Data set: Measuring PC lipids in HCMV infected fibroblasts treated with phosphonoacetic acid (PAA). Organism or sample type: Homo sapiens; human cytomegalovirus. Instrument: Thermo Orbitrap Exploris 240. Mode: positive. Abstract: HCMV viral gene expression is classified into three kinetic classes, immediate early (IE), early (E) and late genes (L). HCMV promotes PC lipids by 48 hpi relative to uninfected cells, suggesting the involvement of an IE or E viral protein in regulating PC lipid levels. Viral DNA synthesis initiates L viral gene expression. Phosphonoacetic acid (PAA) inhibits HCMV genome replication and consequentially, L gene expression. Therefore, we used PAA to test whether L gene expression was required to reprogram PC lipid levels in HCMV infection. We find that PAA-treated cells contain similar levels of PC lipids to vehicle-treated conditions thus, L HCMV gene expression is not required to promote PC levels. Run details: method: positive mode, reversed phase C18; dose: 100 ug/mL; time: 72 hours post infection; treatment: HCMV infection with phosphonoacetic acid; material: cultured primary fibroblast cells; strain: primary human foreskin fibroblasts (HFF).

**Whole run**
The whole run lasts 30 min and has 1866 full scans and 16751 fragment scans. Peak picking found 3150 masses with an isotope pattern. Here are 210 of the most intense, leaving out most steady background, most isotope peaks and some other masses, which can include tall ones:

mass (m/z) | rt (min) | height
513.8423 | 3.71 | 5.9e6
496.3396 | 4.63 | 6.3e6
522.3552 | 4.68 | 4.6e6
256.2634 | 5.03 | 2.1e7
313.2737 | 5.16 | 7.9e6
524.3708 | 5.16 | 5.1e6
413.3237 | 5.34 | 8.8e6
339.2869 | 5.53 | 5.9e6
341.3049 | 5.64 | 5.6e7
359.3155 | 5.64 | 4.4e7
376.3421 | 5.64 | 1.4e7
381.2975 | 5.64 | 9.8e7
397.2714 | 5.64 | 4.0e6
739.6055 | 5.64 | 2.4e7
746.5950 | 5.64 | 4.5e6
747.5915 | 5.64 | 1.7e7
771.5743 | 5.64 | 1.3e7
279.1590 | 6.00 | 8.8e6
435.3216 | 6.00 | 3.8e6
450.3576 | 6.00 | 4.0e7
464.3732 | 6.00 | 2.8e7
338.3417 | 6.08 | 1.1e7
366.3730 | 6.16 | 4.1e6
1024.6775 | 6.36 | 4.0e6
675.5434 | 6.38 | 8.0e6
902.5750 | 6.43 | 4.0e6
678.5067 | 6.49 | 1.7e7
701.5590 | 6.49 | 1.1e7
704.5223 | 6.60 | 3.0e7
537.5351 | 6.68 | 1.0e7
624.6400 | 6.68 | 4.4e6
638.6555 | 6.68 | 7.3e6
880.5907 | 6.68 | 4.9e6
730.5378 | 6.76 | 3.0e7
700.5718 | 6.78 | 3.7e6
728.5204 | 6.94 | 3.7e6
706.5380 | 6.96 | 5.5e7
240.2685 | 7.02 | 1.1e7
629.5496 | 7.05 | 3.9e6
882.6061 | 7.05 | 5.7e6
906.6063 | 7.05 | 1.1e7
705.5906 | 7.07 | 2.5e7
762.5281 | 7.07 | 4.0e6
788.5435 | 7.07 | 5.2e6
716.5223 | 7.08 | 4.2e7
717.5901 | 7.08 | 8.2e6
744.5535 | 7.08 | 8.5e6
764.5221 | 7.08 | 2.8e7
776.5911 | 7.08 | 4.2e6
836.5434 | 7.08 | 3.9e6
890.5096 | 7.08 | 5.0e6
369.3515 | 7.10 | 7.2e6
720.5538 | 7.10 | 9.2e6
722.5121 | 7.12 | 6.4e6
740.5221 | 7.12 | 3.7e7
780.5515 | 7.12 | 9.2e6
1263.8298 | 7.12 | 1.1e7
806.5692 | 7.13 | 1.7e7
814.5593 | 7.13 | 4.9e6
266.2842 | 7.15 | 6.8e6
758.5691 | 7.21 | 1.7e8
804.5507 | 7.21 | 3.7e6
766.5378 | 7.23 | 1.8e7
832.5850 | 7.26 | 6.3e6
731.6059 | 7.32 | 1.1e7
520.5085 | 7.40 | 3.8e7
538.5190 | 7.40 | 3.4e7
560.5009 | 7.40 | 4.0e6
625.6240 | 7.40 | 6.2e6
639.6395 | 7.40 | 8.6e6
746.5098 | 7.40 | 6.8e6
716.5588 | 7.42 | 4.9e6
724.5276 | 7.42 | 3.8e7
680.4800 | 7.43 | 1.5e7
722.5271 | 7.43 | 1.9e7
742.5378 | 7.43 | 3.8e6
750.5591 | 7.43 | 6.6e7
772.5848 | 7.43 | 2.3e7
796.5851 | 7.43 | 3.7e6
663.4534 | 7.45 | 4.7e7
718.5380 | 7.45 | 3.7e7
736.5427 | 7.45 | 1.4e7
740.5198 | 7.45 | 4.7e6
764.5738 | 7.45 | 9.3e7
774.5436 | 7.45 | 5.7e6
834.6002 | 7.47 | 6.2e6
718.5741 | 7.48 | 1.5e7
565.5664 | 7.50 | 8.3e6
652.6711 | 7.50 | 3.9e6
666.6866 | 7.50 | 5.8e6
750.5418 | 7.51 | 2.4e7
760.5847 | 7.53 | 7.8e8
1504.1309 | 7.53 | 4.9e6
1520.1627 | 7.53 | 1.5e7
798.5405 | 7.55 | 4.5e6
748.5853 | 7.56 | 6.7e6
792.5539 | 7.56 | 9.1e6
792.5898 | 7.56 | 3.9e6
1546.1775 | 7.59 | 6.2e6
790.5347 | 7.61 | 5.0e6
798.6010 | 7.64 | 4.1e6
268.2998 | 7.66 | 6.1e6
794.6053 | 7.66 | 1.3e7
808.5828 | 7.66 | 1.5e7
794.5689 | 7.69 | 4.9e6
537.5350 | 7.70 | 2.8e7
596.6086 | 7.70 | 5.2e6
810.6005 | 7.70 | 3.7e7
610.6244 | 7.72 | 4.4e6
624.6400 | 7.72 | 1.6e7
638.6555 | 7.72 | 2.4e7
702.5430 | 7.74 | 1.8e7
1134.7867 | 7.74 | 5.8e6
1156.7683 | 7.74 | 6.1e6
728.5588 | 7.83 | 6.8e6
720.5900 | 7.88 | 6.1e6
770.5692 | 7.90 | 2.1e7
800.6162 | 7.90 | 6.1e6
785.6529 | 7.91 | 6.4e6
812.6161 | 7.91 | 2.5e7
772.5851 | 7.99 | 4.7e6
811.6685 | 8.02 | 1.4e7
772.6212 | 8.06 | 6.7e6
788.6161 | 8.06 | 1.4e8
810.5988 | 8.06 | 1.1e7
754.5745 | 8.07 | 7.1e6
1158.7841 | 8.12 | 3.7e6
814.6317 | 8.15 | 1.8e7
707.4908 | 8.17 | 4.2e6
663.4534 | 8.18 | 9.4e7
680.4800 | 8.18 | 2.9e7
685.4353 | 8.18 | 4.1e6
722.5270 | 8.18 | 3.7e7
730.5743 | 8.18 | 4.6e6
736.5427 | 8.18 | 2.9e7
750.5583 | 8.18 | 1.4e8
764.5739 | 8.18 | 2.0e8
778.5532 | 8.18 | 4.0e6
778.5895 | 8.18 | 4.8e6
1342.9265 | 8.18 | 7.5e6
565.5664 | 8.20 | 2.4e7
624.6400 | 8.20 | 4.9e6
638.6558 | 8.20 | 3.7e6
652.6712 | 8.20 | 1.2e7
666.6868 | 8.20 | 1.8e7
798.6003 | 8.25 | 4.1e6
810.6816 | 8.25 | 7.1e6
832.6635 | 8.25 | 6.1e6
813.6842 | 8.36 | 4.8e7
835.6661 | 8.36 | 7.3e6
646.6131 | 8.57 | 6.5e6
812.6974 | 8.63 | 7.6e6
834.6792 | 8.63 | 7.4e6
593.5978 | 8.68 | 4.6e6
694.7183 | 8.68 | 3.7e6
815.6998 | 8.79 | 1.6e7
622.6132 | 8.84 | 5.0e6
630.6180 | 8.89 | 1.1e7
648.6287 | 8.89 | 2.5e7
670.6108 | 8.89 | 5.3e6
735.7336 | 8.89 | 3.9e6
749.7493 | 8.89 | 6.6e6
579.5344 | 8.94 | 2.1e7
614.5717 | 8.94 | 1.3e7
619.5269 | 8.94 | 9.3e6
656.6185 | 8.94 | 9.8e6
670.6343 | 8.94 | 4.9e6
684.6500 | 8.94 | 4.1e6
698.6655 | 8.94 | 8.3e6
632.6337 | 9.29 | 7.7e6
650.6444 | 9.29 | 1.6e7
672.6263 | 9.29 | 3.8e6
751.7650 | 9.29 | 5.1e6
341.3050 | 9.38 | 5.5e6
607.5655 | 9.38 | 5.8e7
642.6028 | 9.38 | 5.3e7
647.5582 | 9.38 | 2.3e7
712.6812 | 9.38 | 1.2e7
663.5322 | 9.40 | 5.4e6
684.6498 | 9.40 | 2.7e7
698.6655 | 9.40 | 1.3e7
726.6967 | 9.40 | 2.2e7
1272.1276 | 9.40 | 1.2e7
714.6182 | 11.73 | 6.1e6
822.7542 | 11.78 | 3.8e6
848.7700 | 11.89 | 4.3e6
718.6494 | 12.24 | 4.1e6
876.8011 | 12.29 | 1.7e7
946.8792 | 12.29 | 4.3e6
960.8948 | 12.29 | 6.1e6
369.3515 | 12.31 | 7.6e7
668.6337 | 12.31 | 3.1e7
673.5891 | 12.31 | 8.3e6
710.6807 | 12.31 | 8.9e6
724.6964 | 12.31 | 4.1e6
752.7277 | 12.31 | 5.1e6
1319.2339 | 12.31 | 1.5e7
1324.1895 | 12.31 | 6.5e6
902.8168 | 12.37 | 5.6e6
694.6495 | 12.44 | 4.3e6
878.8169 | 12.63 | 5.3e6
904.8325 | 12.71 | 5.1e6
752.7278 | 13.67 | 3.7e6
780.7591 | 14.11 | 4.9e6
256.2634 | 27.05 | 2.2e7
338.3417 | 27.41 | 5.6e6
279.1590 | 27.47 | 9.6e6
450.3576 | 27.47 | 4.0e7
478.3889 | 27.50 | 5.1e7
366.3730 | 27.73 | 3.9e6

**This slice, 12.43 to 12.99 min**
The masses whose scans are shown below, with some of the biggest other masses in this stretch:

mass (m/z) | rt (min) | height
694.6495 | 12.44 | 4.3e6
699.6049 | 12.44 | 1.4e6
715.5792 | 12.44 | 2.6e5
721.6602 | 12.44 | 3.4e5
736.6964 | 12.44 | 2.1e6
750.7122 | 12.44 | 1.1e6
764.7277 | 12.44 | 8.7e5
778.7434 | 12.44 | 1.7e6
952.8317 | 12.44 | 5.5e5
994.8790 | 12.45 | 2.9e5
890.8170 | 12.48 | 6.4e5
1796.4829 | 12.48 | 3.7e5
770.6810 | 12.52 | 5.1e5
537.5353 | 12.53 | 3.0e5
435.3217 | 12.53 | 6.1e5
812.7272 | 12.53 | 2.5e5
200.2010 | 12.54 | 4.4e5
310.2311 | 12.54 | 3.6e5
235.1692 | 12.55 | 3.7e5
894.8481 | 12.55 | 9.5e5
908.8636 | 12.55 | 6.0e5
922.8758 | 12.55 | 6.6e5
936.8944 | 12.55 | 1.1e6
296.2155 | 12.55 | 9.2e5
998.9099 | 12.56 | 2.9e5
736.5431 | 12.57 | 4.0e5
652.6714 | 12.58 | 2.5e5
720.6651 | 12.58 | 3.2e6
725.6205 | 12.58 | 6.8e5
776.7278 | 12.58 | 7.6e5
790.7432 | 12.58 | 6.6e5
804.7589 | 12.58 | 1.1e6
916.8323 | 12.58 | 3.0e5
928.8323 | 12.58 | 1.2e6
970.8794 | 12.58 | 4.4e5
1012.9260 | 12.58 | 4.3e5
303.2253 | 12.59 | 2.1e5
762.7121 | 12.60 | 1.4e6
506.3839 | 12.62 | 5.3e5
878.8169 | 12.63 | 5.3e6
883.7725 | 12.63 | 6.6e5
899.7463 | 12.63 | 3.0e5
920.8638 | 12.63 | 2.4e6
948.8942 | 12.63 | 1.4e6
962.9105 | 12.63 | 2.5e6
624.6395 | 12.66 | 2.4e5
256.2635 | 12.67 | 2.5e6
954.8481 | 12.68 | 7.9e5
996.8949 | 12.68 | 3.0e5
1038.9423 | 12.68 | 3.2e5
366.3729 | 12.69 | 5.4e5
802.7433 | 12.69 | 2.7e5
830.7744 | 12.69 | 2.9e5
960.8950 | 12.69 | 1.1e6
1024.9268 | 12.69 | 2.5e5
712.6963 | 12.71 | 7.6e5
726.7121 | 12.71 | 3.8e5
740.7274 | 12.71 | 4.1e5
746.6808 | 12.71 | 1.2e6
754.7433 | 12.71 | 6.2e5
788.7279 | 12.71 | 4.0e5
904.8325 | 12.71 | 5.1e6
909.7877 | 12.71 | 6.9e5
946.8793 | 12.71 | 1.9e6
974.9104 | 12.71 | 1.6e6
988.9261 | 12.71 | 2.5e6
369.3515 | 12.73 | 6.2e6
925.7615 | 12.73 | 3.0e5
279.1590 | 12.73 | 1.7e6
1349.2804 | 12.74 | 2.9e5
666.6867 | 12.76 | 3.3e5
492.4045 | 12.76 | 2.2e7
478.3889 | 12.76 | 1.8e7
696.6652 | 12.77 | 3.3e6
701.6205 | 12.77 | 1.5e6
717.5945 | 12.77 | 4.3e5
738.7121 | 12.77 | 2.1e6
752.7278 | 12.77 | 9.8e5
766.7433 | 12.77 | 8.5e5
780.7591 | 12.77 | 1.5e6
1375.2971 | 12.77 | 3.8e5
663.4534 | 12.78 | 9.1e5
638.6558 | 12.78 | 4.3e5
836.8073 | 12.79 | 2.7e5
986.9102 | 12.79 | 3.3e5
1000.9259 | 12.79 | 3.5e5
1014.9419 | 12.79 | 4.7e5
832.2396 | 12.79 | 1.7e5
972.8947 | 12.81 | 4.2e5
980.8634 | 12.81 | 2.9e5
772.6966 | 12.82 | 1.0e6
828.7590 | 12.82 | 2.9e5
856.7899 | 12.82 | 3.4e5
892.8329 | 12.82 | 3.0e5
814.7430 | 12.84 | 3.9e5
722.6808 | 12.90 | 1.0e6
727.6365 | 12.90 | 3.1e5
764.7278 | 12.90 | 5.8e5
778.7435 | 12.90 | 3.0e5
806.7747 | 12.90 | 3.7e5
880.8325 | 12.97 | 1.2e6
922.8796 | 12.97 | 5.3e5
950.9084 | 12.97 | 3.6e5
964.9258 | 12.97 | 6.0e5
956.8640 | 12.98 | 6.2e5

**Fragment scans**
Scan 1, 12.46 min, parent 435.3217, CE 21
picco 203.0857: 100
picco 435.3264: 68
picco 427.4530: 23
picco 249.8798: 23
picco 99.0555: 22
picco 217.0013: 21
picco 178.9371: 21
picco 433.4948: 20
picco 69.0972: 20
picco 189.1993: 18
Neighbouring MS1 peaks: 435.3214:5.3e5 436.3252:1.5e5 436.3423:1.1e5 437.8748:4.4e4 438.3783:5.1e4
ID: Tentative formulas, best first: C25H43N2O4+ 0.40.

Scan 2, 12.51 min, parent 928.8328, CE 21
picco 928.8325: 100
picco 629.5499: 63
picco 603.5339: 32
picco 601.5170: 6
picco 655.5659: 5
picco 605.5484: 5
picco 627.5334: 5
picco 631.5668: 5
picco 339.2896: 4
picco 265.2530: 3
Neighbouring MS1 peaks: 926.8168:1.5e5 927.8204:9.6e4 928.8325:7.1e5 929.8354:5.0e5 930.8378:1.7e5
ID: Lipid: TG 56:4 (C59H106O6, [M+NH4]+).
Peak assignments:
  m/z 265.2530 C18H33O+
  m/z 339.2896 C21H39O3+
  m/z 603.5339 C39H71O4+
  m/z 605.5484 C39H73O4+
  m/z 627.5334 C41H71O4+
  m/z 629.5499 C41H73O4+
  m/z 631.5668 C41H75O4+
  m/z 655.5659 C43H75O4+
  m/z 928.8325 C59H110NO6+ (precursor)

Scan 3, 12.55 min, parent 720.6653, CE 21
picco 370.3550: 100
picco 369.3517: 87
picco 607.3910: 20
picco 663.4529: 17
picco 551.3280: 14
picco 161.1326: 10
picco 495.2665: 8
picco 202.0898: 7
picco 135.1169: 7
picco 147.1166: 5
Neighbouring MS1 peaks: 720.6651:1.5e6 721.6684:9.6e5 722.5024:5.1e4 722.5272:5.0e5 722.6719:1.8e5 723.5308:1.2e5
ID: CE 22:3, C49H82O2, [M+NH4]+; cholesteryl ester by its class-specific fragments.
Peak assignments:
  m/z 135.1169 C10H15+
  m/z 147.1166 C11H15+
  m/z 161.1326 C12H17+
  m/z 369.3517 C27H45+

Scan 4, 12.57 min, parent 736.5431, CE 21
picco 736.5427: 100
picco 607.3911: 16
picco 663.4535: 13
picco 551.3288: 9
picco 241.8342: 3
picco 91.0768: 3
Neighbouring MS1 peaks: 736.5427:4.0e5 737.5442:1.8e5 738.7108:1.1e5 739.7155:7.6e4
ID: Tentative composition C51H71NNaO+. Estimated probability 0.82.
Peak assignments:
  m/z 551.3288 C39H44NaO+ (C12H27N lost)
  m/z 607.3911 C43H52NaO+ (C8H19N lost)
  m/z 663.4535 C47H60NaO+ (C4H11N lost)
  m/z 736.5427 C51H71NNaO+ (precursor)

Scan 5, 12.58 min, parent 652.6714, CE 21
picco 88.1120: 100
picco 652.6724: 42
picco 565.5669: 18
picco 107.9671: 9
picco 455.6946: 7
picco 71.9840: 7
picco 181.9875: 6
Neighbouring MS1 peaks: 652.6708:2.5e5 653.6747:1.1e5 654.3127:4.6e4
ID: Tentative formulas, best first: C41H86N3O2+ 0.24.

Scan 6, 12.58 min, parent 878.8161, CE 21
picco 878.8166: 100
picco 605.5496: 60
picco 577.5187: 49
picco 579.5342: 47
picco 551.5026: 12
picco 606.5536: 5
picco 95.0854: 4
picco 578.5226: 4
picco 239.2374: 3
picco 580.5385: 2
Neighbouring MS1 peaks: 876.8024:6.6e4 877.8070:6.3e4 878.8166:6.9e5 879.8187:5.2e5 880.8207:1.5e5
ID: Level 3: TG 52:1 | C55H104O6 | [M+NH4]+. Sum composition; the individual chains are not resolved.
Peak assignments:
  m/z 95.0854 C7H11+
  m/z 239.2374 C16H31O+
  m/z 551.5026 C35H67O4+
  m/z 577.5187 C37H69O4+
  m/z 579.5342 C37H71O4+
  m/z 605.5496 C39H73O4+
  m/z 878.8166 C55H108NO6+ (precursor)

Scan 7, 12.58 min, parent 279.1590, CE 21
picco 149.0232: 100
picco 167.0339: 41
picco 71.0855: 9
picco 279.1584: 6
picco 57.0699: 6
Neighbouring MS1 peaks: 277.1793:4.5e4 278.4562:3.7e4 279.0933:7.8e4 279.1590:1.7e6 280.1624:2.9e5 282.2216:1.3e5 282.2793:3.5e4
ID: [M+H]+ of C16H22O4; best candidate, uncertain: MEHP, CCCCC(CC)COC(=O)c1ccccc1C(=O)O. Estimated probability 0.67. Likely class: Benzene and substituted derivatives.
Peak assignments:
  m/z 57.0699 C4H9+
  m/z 71.0855 C5H11+
  m/z 149.0232 C8H5O3+ (C8H18O lost)
  m/z 167.0339 C8H7O4+ (C8H16 lost)
  m/z 279.1584 C16H23O4+ (precursor)
Structure candidates for C16H22O4 [M+H]+, most likely first:
  MEHP, CCCCC(CC)COC(=O)c1ccccc1C(=O)O: 0.67
  Octyl hydrogen phthalate, CCCCCCCCOC(=O)c1ccccc1C(=O)O: 0.04
  other: 0.29

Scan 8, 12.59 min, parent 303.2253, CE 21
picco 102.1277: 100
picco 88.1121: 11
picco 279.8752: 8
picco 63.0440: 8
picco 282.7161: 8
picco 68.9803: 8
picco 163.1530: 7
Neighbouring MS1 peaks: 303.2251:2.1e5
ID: No annotation.

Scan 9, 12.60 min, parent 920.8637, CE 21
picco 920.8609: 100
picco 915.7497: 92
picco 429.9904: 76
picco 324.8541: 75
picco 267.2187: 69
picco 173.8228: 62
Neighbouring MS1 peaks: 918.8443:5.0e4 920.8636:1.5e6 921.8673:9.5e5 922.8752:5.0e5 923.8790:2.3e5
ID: Tentative composition C58H114NO6+. A better scan would help confirm this. Much of the strong signal is not assigned to this ion.

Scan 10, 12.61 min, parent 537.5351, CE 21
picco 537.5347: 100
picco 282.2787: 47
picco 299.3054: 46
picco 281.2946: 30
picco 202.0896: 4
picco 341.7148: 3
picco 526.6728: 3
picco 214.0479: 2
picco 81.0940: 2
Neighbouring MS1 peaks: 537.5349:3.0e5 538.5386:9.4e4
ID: [M+H]+ of C34H68N2O2; probably N-[2-(hexadecanoylamino)ethyl]hexadecanamide, CCCCCCCCCCCCCCCC(=O)NCCNC(=O)CCCCCCCCCCCCCCC or a near isomer. Estimated probability 0.71. Likely class: Fatty Acyls.
Peak assignments:
  m/z 281.2946 C18H37N2+
  m/z 282.2787 C18H36NO+
  m/z 299.3054 C18H39N2O+
  m/z 537.5347 C34H69N2O2+ (precursor)

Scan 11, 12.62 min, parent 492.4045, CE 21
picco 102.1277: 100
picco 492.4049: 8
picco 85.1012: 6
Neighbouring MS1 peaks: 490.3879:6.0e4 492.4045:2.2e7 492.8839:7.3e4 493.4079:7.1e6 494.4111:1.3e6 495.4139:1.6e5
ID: Tentative composition C30H54NO4+. Estimated probability 0.62.
Peak assignments:
  m/z 85.1012 C6H13+
  m/z 102.1277 C6H16N+
  m/z 492.4049 C30H54NO4+ (precursor)

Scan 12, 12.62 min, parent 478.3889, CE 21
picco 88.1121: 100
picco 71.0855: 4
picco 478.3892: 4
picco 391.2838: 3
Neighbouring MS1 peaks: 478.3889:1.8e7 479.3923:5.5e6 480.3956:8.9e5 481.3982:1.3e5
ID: Tentative composition C29H52NO4+. Estimated probability 0.78.
Peak assignments:
  m/z 71.0855 C5H11+
  m/z 88.1121 C5H14N+
  m/z 478.3892 C29H52NO4+ (precursor)

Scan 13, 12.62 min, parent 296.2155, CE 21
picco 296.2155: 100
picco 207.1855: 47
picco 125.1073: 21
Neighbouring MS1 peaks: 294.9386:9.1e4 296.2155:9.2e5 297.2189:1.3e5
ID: Tentative formulas, best first: C16H30N3S+ 0.76. Top candidate: [M+H]+ of C16H29N3S. Assuming C16H30N3S+: assigned product ions: 207.1855 C13H23N2+, 125.1073 C7H13N2+.

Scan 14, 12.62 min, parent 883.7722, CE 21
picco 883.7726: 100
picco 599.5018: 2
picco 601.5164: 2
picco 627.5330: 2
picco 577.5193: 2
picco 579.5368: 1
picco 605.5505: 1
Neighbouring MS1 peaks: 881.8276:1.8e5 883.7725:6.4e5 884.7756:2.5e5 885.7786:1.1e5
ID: Comes out with scan 6, and the two masses fit one molecule, C55H104O6, as [M+NH4]+ there and [M+Na]+ here. The ion is then C55H104NaO6+.
Peak assignments:
  m/z 577.5193 C37H69O4+
  m/z 599.5018 C37H68NaO4+
  m/z 601.5164 C37H70NaO4+
  m/z 605.5505 C39H73O4+
  m/z 627.5330 C39H72NaO4+
  m/z 883.7726 C55H104NaO6+ (precursor)

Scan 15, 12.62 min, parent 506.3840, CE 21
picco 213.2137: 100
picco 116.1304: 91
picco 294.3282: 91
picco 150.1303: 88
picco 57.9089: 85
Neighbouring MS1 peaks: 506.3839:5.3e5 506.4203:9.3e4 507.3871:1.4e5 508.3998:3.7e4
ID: Tentative composition C30H52NO5+. A better scan would help confirm this. Much of the strong signal is not assigned to this ion.

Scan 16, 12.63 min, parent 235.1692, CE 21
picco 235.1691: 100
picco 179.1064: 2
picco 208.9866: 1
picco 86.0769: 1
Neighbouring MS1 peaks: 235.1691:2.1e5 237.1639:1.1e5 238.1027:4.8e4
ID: Tentative composition C15H23O2+.

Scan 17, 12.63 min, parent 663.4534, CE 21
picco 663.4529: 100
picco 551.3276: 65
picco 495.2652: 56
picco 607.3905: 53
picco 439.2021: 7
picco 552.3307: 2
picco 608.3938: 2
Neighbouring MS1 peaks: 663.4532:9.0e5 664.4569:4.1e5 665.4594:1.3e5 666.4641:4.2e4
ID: Likely Tris(2,4-di-tert-butylphenyl)phosphate, CC(C)(C)c1ccc(OP(=O)(Oc2ccc(C(C)(C)C)cc2C(C)(C)C)Oc2ccc(C(C)(C)C)cc2C(C)(C)C)c(C(C)(C)C)c1 (C42H63O4P, [M+H]+). Estimated probability 0.81. Likely class: Organic phosphoric acids and derivatives.
Peak assignments:
  m/z 439.2021 C26H32O4P+
  m/z 495.2652 C30H40O4P+ (C12H24 lost)
  m/z 551.3276 C34H48O4P+ (C8H16 lost)
  m/z 607.3905 C38H56O4P+ (C4H8 lost)
  m/z 663.4529 C42H64O4P+ (precursor)
Structure candidates for C42H63O4P [M+H]+, most likely first:
  Tris(2,4-di-tert-butylphenyl)phosphate, CC(C)(C)c1ccc(OP(=O)(Oc2ccc(C(C)(C)C)cc2C(C)(C)C)Oc2ccc(C(C)(C)C)cc2C(C)(C)C)c(C(C)(C)C)c1: 0.81
  other: 0.19

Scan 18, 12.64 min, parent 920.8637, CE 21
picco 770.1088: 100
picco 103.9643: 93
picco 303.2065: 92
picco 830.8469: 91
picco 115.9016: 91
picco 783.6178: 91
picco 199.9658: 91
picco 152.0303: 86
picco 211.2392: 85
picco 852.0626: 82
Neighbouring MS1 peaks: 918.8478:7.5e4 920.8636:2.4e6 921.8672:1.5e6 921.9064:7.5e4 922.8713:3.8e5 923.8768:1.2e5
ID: Tentative composition C58H114NO6+. Much of the strong signal is not assigned to this ion.

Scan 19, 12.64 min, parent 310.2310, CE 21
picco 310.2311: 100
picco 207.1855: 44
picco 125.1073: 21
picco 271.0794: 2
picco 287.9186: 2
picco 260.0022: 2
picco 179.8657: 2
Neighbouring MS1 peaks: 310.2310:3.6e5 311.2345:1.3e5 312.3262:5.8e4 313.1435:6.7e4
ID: Tentative composition C17H32N3S+. A better scan would help confirm this. Estimated probability 0.79.
Peak assignments:
  m/z 125.1073 C7H13N2+ (C10H19NS lost)
  m/z 207.1855 C13H23N2+ (C4H9NS lost)
  m/z 310.2311 C17H32N3S+ (precursor)
Structure candidates for C17H31N3S [M+H]+, most likely first:
  N,N'-dicyclohexylthiomorpholine-4-carboximidamide, C1CCC(N=C(NC2CCCCC2)N2CCSCC2)CC1: 0.10
  other: 0.90

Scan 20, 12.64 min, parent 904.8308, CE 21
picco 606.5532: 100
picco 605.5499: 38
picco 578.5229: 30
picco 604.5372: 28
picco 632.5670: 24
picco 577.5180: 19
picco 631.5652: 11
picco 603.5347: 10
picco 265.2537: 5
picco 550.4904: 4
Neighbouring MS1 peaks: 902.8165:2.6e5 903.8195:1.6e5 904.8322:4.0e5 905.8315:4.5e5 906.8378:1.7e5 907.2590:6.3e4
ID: triacylglycerol; TG 54:2; C57H106O6; [M+NH4]+. Only the total of carbons and double bonds is known.
Peak assignments:
  m/z 577.5180 C37H69O4+
  m/z 603.5347 C39H71O4+
  m/z 605.5499 C39H73O4+
  m/z 631.5652 C41H75O4+

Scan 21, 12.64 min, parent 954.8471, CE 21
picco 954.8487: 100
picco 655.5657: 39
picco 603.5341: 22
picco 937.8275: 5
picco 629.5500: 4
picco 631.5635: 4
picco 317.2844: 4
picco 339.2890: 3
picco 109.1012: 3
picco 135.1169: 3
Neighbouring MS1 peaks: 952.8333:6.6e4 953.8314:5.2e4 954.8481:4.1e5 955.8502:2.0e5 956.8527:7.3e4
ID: Level 3: TG 58:5 | C61H108O6 | [M+NH4]+.
Peak assignments:
  m/z 109.1012 C8H13+
  m/z 135.1169 C10H15+
  m/z 317.2844 C22H37O+
  m/z 339.2890 C21H39O3+
  m/z 603.5341 C39H71O4+
  m/z 629.5500 C41H73O4+
  m/z 655.5657 C43H75O4+
  m/z 954.8487 C61H112NO6+ (precursor)

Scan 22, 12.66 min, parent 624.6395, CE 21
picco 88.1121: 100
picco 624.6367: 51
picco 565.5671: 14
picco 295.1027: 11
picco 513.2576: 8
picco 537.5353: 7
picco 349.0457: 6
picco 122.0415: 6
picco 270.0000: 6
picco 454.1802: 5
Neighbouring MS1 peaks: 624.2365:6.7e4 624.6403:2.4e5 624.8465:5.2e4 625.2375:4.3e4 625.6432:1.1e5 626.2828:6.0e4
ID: Precursor loses C3H9N to 565.5671. Tentative formulas, best first: C39H82N3O2+ 0.13.

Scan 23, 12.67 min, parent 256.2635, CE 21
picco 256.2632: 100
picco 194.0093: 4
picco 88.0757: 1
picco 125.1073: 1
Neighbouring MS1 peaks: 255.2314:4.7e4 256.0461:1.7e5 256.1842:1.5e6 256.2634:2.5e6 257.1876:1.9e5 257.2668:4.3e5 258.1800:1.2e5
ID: Ion formula C16H34NO+; adduct and structure open. Possibly formed in the source.

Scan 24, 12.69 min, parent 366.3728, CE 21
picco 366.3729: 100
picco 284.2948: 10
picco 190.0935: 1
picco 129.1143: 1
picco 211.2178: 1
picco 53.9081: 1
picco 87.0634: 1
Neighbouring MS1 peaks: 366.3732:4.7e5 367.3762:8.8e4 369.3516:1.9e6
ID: Tentative composition C24H48NO+. Estimated probability 0.69.
Peak assignments:
  m/z 284.2948 C18H38NO+ (C6H10 lost)
  m/z 366.3729 C24H48NO+ (precursor)
Structure candidates for C24H47NO [M+H]+, most likely first:
  N-cyclohexyloctadecanamide, CCCCCCCCCCCCCCCCCC(=O)NC1CCCCC1: 0.12
  other: 0.88

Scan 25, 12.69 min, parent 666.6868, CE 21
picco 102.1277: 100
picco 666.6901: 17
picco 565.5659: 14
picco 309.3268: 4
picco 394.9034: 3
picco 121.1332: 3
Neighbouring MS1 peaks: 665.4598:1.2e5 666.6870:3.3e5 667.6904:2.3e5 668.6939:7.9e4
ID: Tentative formulas, best first: C42H88N3O2+ 0.50. Assuming C42H88N3O2+: assigned product ions: 565.5659 C36H73N2O2+, 102.1277 C6H16N+.

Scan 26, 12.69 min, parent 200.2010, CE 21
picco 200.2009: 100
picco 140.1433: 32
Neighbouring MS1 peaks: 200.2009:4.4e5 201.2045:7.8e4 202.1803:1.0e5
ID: C12H26NO+; most likely C12H25NO as [M+H]+. No structure assigned. Estimated probability 0.76.
Peak assignments:
  m/z 140.1433 C9H18N+ (C3H8O lost)
  m/z 200.2009 C12H26NO+ (precursor)

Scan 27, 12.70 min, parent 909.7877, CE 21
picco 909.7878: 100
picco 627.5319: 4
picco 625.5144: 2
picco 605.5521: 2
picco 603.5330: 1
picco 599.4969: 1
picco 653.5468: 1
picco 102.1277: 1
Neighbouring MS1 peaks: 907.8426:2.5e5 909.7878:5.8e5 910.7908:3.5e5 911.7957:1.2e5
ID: Appears at about the same time as scan 20, and the two masses fit one molecule, C57H106O6, as [M+NH4]+ there and [M+Na]+ here. So this ion is probably C57H106NaO6+.

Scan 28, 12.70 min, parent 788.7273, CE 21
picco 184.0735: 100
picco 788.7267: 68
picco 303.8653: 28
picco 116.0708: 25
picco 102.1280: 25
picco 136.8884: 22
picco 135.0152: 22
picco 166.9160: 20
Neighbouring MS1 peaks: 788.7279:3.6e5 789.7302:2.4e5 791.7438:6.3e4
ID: Not annotated.

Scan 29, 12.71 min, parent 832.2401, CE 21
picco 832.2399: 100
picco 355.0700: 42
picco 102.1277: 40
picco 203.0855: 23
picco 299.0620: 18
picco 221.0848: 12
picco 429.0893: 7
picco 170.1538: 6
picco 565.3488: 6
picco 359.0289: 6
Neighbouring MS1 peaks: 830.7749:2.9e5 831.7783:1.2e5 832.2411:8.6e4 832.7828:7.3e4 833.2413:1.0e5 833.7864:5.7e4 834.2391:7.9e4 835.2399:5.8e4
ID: Likely siloxane background ion. A better scan would help confirm this. Estimated probability 0.93. The spectrum may be mixed.

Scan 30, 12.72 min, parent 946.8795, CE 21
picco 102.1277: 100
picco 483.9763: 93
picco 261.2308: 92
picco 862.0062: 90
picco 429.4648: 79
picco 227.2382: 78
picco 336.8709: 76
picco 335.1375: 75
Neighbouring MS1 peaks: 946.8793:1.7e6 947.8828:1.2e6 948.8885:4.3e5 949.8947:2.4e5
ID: Tentative composition C60H116NO6+.

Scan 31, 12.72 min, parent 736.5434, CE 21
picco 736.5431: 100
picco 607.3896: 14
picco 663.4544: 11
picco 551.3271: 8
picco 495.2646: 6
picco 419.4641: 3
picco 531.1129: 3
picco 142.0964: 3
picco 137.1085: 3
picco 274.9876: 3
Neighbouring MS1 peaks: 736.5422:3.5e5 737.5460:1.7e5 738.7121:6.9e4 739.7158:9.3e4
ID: Tentative composition C51H71NNaO+. A better scan would help confirm this. Estimated probability 0.81.
Peak assignments:
  m/z 495.2646 C35H36NaO+
  m/z 551.3271 C39H44NaO+ (C12H27N lost)
  m/z 607.3896 C43H52NaO+ (C8H19N lost)
  m/z 663.4544 C47H60NaO+ (C4H11N lost)
  m/z 736.5431 C51H71NNaO+ (precursor)

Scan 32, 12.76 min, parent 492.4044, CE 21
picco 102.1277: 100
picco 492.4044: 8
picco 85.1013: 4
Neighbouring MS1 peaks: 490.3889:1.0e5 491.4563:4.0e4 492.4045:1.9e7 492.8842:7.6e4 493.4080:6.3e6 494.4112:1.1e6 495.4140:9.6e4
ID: Tentative composition C30H54NO4+. Estimated probability 0.81.

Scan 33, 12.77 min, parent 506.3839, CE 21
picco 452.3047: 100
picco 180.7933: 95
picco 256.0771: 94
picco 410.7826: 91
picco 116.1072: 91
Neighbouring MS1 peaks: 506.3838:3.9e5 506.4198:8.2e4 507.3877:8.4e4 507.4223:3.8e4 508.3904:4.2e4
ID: Tentative composition C30H52NO5+. A better scan would help confirm this. Much of the strong signal is not assigned to this ion.

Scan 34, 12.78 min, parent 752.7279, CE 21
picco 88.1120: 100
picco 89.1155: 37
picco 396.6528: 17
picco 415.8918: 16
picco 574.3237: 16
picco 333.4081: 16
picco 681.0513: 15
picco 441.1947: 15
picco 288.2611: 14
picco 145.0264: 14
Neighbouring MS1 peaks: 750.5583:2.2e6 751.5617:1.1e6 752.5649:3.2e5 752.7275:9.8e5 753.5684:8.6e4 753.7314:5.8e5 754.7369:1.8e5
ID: Ion formula C51H94NO2+; adduct and structure open. A better scan would help confirm this. Much of the strong signal is not assigned to this ion.

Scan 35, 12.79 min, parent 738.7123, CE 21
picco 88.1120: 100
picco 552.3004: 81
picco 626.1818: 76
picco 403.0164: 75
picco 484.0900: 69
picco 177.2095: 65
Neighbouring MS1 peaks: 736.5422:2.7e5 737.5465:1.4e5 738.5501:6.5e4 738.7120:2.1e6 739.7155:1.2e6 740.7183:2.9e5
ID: Tentative composition C50H92NO2+. Much of the strong signal is not assigned to this ion.

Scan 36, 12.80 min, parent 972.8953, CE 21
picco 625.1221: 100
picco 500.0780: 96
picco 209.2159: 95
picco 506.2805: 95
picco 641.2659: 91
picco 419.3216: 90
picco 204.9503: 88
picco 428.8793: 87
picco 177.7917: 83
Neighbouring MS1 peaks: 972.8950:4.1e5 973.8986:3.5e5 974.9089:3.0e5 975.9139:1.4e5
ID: Tentative composition C62H118NO6+. Much of the strong signal is not assigned to this ion.

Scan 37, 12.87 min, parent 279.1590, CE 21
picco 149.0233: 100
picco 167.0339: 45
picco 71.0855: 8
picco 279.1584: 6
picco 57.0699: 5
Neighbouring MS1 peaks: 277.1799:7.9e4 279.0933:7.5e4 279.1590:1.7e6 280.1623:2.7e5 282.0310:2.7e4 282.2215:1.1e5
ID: [M+H]+ of C16H22O4; best candidate, uncertain: MEHP, CCCCC(CC)COC(=O)c1ccccc1C(=O)O. Estimated probability 0.67. Likely class: Benzene and substituted derivatives.
Peak assignments:
  m/z 57.0699 C4H9+
  m/z 71.0855 C5H11+
  m/z 149.0233 C8H5O3+ (C8H18O lost)
  m/z 167.0339 C8H7O4+ (C8H16 lost)
  m/z 279.1584 C16H23O4+ (precursor)
Structure candidates for C16H22O4 [M+H]+, most likely first:
  MEHP, CCCCC(CC)COC(=O)c1ccccc1C(=O)O: 0.67
  Octyl hydrogen phthalate, CCCCCCCCOC(=O)c1ccccc1C(=O)O: 0.04
  other: 0.29

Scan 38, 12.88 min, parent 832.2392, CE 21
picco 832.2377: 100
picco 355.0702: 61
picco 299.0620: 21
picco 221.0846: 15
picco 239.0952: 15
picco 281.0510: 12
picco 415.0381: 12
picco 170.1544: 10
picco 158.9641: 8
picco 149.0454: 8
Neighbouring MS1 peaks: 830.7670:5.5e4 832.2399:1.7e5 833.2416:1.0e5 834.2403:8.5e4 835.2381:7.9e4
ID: Not annotated.

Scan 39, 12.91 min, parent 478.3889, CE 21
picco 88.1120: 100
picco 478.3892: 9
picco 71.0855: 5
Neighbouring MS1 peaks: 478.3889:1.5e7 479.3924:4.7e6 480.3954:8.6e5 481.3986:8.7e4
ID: Tentative composition C29H52NO4+. Estimated probability 0.74. Likely class: Steroids and steroid derivatives.
Peak assignments:
  m/z 71.0855 C5H11+
  m/z 88.1120 C5H14N+
  m/z 478.3892 C29H52NO4+ (precursor)

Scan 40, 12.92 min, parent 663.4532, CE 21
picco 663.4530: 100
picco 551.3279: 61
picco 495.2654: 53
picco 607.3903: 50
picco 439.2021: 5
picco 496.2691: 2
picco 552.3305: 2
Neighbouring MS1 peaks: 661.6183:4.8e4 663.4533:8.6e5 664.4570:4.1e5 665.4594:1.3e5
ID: Likely Tris(2,4-di-tert-butylphenyl)phosphate, CC(C)(C)c1ccc(OP(=O)(Oc2ccc(C(C)(C)C)cc2C(C)(C)C)Oc2ccc(C(C)(C)C)cc2C(C)(C)C)c(C(C)(C)C)c1 (C42H63O4P, [M+H]+). Estimated probability 0.81. Likely class: Organic phosphoric acids and derivatives.
Peak assignments:
  m/z 439.2021 C26H32O4P+
  m/z 495.2654 C30H40O4P+ (C12H24 lost)
  m/z 551.3279 C34H48O4P+ (C8H16 lost)
  m/z 607.3903 C38H56O4P+ (C4H8 lost)
  m/z 663.4530 C42H64O4P+ (precursor)
Structure candidates for C42H63O4P [M+H]+, most likely first:
  Tris(2,4-di-tert-butylphenyl)phosphate, CC(C)(C)c1ccc(OP(=O)(Oc2ccc(C(C)(C)C)cc2C(C)(C)C)Oc2ccc(C(C)(C)C)cc2C(C)(C)C)c(C(C)(C)C)c1: 0.81
  other: 0.19

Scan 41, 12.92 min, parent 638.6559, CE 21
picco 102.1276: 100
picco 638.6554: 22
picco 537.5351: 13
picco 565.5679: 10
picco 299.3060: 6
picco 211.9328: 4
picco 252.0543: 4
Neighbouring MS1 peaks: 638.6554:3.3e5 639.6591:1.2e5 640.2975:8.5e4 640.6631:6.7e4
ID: Tentative formulas, best first: C40H84N3O2+ 0.59. Assuming C40H84N3O2+: peaks explained: 565.5679 C36H73N2O2+, 537.5351 C34H69N2O2+, 299.3060 C18H39N2O+, 102.1276 C6H16N+.

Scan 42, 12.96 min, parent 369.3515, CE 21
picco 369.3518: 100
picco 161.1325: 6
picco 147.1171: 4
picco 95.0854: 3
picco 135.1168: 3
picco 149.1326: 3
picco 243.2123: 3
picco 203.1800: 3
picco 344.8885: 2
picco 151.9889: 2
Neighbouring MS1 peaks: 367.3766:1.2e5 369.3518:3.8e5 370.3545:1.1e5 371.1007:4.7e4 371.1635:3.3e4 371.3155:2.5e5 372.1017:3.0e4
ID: Tentative composition C27H45+. Possibly formed in the source. Estimated probability 0.87.
Peak assignments:
  m/z 95.0854 C7H11+
  m/z 135.1168 C10H15+
  m/z 147.1171 C11H15+
  m/z 149.1326 C11H17+
  m/z 161.1325 C12H17+
  m/z 203.1800 C15H23+ (C12H22 lost)
  m/z 369.3518 C27H45+ (precursor)

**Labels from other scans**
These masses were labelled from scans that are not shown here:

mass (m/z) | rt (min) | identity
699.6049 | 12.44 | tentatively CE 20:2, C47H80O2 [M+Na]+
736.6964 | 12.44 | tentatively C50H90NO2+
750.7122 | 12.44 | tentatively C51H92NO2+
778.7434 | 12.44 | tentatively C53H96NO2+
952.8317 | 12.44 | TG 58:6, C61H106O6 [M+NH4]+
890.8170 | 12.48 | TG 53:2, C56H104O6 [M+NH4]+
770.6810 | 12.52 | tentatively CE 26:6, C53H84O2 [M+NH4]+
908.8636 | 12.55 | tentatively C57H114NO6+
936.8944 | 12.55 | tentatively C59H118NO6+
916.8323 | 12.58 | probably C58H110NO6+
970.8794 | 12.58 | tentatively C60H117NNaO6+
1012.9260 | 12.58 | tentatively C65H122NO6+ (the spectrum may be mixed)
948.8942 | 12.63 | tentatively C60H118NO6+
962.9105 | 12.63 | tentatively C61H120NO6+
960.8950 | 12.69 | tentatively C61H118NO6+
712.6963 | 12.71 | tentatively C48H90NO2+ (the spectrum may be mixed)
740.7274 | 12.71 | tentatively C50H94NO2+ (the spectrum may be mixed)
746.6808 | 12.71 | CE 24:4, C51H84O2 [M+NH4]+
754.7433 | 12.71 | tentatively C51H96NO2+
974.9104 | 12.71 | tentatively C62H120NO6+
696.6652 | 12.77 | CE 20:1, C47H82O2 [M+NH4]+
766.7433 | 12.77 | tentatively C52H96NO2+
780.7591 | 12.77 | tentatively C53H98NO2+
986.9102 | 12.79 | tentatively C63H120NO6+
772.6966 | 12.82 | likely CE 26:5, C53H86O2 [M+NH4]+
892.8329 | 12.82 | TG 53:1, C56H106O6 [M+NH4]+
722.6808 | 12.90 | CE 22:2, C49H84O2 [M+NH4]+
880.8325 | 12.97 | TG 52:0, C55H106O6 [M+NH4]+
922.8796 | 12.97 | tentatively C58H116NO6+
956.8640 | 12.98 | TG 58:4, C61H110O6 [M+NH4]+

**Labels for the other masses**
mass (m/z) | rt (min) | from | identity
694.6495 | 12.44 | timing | probably [M+NH4]+ of the molecule that gives 699.6049 (tentatively CE 20:2)
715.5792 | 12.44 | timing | probably [M+K]+ of the molecule that gives 699.6049 (tentatively CE 20:2)
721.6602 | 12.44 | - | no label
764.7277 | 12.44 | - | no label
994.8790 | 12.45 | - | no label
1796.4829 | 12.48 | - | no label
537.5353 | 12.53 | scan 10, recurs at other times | likely N-[2-(hexadecanoylamino)ethyl]hexadecanamide or an isomer, C34H68N2O2 [M+H]+, usually a lab contaminant (perhaps background, or a peak's tail)
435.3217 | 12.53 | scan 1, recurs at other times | no label (perhaps background, or a peak's tail)
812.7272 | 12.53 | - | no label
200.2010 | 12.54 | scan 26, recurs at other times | probably C12H25NO [M+H]+ (perhaps background, or a peak's tail)
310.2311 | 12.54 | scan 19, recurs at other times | tentatively C17H32N3S+ (perhaps background, or a peak's tail)
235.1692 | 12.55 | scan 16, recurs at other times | tentatively C15H23O2+ (perhaps background, or a peak's tail)
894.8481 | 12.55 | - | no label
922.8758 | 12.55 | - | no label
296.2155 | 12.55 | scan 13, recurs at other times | no label (perhaps background, or a peak's tail)
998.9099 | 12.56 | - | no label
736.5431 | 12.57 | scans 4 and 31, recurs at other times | tentatively C51H71NNaO+ (perhaps background, or a peak's tail)
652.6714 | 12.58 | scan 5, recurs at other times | no label (perhaps background, or a peak's tail)
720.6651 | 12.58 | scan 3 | CE 22:3, C49H82O2 [M+NH4]+
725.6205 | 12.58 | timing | probably [M+Na]+ of the molecule that gives 720.6651 (CE 22:3)
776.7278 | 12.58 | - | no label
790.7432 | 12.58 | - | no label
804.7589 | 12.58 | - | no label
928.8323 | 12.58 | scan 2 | TG 56:4, C59H106O6 [M+NH4]+
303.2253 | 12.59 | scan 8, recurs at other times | no label (perhaps background, or a peak's tail)
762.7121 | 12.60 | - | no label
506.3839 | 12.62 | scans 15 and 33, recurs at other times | tentatively C30H52NO5+ (the spectrum may be mixed) (perhaps background, or a peak's tail)
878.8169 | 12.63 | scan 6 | TG 52:1, C55H104O6 [M+NH4]+
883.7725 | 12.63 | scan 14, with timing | probably [M+Na]+ of the molecule that gives 878.8169 (TG 52:1)
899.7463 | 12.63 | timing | probably [M+K]+ of the molecule that gives 878.8169 (TG 52:1)
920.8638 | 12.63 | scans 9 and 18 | tentatively C58H114NO6+ (the spectrum may be mixed)
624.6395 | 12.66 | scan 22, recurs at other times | no label (perhaps background, or a peak's tail)
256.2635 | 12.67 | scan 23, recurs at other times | probably C16H34NO+ (perhaps background, or a peak's tail)
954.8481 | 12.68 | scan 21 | TG 58:5, C61H108O6 [M+NH4]+
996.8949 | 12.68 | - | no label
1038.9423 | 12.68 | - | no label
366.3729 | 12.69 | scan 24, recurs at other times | tentatively C24H48NO+ (perhaps background, or a peak's tail)
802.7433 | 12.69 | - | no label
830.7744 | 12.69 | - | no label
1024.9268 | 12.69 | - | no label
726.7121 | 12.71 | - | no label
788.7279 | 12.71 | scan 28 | no label
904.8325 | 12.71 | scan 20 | TG 54:2, C57H106O6 [M+NH4]+
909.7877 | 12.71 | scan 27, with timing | probably [M+Na]+ of the molecule that gives 904.8325 (TG 54:2)
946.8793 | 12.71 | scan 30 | tentatively C60H116NO6+
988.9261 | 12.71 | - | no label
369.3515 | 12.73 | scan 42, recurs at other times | tentatively C27H45+ (perhaps background, or a peak's tail)
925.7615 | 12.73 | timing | probably [M+K]+ of the molecule that gives 904.8325 (TG 54:2)
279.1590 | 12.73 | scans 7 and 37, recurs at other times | tentatively MEHP, C16H22O4 [M+H]+, usually a lab contaminant (perhaps background, or a peak's tail)
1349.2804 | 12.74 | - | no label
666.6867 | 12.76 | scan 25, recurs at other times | no label (perhaps background, or a peak's tail)
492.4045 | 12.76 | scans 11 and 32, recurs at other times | tentatively C30H54NO4+ (perhaps background, or a peak's tail)
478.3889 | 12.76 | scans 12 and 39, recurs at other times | tentatively C29H52NO4+ (perhaps background, or a peak's tail)
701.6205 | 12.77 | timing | probably [M+Na]+ of the molecule that gives 696.6652 (CE 20:1)
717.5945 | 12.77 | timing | probably [M+K]+ of the molecule that gives 696.6652 (CE 20:1)
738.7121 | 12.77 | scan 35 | tentatively C50H92NO2+ (the spectrum may be mixed)
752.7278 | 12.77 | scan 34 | probably C51H94NO2+ (the spectrum may be mixed)
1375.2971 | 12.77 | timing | probably [2M+NH4]+ of the molecule that gives 696.6652 (CE 20:1)
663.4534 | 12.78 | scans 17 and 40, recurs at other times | likely Tris(2,4-di-tert-butylphenyl)phosphate, C42H63O4P [M+H]+, usually a lab contaminant (perhaps background, or a peak's tail)
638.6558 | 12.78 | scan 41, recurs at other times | no label (perhaps background, or a peak's tail)
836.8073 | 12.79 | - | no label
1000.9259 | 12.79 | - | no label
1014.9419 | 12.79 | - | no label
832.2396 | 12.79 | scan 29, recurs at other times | probably a siloxane background ion (perhaps background, or a peak's tail)
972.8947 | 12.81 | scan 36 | tentatively C62H118NO6+ (the spectrum may be mixed)
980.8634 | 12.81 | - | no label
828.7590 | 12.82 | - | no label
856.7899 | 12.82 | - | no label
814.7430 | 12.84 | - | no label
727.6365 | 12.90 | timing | probably [M+Na]+ of the molecule that gives 722.6808 (CE 22:2)
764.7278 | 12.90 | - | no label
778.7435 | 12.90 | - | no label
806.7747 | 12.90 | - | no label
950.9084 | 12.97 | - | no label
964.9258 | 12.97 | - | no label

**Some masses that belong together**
- At 12.44 min, 3 masses probably come from one molecule, tentatively CE 20:2 (C47H80O2): 699.6049 [M+Na]+, 694.6495 [M+NH4]+ and 715.5792 [M+K]+.
- At 12.58 min, 2 masses probably come from one molecule, CE 22:3 (C49H82O2): 720.6651 [M+NH4]+ and 725.6205 [M+Na]+.
- At 12.63 min, 3 masses probably come from one molecule, TG 52:1 (C55H104O6): 878.8169 [M+NH4]+, 883.7725 [M+Na]+ and 899.7463 [M+K]+.
- At 12.71 min, 3 masses probably come from one molecule, TG 54:2 (C57H106O6): 904.8325 [M+NH4]+, 909.7877 [M+Na]+ and 925.7615 [M+K]+.
- At 12.77 min, 4 masses probably come from one molecule, CE 20:1 (C47H82O2): 696.6652 [M+NH4]+, 701.6205 [M+Na]+, 717.5945 [M+K]+ and 1375.2971 [2M+NH4]+.
- At 12.90 min, 2 masses probably come from one molecule, CE 22:2 (C49H84O2): 722.6808 [M+NH4]+ and 727.6365 [M+Na]+.